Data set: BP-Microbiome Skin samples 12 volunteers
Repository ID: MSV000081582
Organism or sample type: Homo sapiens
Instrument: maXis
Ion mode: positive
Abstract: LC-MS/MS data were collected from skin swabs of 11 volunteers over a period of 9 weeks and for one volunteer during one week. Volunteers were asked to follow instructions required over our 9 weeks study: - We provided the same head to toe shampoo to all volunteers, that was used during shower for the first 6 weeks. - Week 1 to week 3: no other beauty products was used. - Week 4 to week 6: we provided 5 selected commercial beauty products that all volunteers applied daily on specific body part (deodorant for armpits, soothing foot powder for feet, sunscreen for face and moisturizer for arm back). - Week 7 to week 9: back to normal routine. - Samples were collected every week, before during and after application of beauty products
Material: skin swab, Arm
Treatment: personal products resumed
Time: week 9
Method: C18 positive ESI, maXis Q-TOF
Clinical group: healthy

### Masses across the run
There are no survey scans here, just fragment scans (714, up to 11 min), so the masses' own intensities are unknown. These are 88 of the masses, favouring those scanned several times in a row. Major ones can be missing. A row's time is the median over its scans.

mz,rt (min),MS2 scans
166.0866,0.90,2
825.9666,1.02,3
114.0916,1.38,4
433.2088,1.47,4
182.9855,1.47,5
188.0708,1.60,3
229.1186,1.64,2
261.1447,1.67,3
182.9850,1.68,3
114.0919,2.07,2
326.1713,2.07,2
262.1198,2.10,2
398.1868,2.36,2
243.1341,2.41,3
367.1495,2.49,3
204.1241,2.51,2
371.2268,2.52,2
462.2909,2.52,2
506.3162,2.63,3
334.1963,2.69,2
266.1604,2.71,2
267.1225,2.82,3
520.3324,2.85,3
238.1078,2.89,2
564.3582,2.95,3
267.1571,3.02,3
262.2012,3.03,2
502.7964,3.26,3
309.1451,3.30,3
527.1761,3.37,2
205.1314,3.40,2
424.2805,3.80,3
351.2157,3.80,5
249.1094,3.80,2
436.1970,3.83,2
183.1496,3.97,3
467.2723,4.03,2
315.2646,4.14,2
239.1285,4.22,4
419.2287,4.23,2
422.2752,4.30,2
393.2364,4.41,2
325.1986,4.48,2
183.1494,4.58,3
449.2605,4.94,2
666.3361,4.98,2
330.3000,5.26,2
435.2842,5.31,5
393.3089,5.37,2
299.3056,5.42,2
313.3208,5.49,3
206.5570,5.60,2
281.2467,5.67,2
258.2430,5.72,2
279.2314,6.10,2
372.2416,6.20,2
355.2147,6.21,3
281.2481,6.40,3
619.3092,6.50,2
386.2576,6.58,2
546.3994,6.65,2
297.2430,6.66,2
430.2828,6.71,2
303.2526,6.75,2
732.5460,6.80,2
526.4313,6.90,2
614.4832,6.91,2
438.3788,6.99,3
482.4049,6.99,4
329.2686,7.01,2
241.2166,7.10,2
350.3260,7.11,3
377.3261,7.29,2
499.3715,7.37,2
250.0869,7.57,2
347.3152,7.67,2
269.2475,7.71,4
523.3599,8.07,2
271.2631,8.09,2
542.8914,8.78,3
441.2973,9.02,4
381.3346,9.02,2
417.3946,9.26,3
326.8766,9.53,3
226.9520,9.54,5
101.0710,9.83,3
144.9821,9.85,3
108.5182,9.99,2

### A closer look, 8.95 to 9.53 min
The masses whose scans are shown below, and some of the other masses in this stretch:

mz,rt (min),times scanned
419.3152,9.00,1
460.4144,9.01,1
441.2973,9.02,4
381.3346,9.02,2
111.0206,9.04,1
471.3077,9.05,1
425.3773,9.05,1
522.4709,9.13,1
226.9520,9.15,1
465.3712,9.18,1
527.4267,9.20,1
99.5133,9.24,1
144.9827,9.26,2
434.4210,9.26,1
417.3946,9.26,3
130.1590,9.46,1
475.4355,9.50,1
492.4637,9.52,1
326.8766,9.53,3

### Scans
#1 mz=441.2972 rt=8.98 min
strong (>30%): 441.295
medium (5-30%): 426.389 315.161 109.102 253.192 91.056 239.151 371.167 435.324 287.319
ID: The ion is C26H42NaO4+. This ion alone may not settle the call.

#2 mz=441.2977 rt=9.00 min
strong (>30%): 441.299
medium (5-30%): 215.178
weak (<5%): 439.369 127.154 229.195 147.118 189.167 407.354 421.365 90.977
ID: Ion formula probably C26H42NaO4+. This ion alone may not settle the call.

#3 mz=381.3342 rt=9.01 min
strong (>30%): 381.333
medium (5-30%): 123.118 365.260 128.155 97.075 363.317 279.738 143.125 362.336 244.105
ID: The ion is C22H46NaO3+. This ion alone may not settle the call.

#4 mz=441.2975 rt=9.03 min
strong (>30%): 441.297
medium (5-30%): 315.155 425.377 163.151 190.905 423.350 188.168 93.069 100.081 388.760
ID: Ion formula probably C26H42NaO4+. This ion alone may not settle the call.

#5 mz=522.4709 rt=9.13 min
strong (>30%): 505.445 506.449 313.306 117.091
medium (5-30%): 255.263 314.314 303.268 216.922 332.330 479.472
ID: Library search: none. Formula: undetermined. Neutral losses: NH3 to 505.445.

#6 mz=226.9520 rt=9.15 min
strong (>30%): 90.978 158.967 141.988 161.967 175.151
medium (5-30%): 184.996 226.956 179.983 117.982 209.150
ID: Reads as salt cluster ion. This scan alone may not settle the call.

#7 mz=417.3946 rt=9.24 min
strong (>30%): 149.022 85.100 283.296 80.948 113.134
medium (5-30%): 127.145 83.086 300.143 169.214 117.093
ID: The ion is C25H53O4+. This ion alone may not settle the call. Some main peaks are unassigned, so the spectrum may be mixed.

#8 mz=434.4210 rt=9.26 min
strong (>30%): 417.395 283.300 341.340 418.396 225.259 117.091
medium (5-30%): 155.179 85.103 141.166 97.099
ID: Fragments: 417.395 C25H53O4+, 341.340 C22H45O2+, 225.259 C16H33+, 117.091 C6H13O2+. [M+NH4]+ of C25H52O4; a weak lead is 1-[1-(1-hexadecoxypropan-2-yloxy)propan-2-yloxy]propan-2-ol, CCCCCCCCCCCCCCCCOCC(C)OCC(C)OCC(C)O or something close to it.
Chance of each structure for C25H52O4 [M+NH4]+:
0.41 1-[1-(1-hexadecoxypropan-2-yloxy)propan-2-yloxy]propan-2-ol, CCCCCCCCCCCCCCCCOCC(C)OCC(C)OCC(C)O
0.08 2-[2-(2-hexadecoxypropoxy)propoxy]propan-1-ol, CCCCCCCCCCCCCCCCOC(C)COC(C)COC(C)CO
0.51 something else

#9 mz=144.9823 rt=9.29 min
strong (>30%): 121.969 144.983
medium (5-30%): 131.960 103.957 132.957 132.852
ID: Reads as iron adduct ion (FeC3H7NO2+).

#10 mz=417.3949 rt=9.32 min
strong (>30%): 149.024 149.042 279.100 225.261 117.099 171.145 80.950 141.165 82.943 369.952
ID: Appears at about the same time as scan 8, and together they fit one molecule, C25H52O4, as [M+NH4]+ there and [M+H]+ here. So this ion is probably C25H53O4+.

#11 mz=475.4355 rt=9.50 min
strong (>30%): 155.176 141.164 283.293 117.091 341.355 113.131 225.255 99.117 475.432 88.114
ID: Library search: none. Formula: undetermined. By mass alone: 141.164 C10H21+, 113.131 C8H17+, 99.117 C7H15+.

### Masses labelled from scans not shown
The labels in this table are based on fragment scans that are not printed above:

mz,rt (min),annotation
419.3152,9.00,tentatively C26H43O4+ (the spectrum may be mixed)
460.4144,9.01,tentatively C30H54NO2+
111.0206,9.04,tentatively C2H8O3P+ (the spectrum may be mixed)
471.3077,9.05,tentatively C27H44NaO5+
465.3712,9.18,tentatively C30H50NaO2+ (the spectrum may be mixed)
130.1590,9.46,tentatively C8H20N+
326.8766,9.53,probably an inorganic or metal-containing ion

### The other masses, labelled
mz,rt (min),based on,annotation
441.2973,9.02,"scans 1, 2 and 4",probably C26H42NaO4+
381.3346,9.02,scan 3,probably C22H46NaO3+
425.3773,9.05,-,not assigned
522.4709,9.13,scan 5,not assigned
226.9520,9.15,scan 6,probably a salt cluster ion
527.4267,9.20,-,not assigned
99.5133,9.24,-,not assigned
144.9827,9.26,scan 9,probably an iron adduct ion
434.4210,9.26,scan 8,"tentatively 1-[1-(1-hexadecoxypropan-2-yloxy)propan-2-yloxy]propan-2-ol or an isomer, C25H52O4 [M+NH4]+, usually a lab contaminant"
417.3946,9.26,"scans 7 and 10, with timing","probably [M+H]+ of the molecule that gives 434.4210 (C25H52O4), usually a lab contaminant"
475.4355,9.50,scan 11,not assigned
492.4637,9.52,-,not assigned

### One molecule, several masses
- At 9.26 min, 2 masses probably come from one molecule, tentatively 1-[1-(1-hexadecoxypropan-2-yloxy)propan-2-yloxy]propan-2-ol or an isomer (C25H52O4), usually a lab contaminant: 434.4210 [M+NH4]+ and 417.3946 [M+H]+.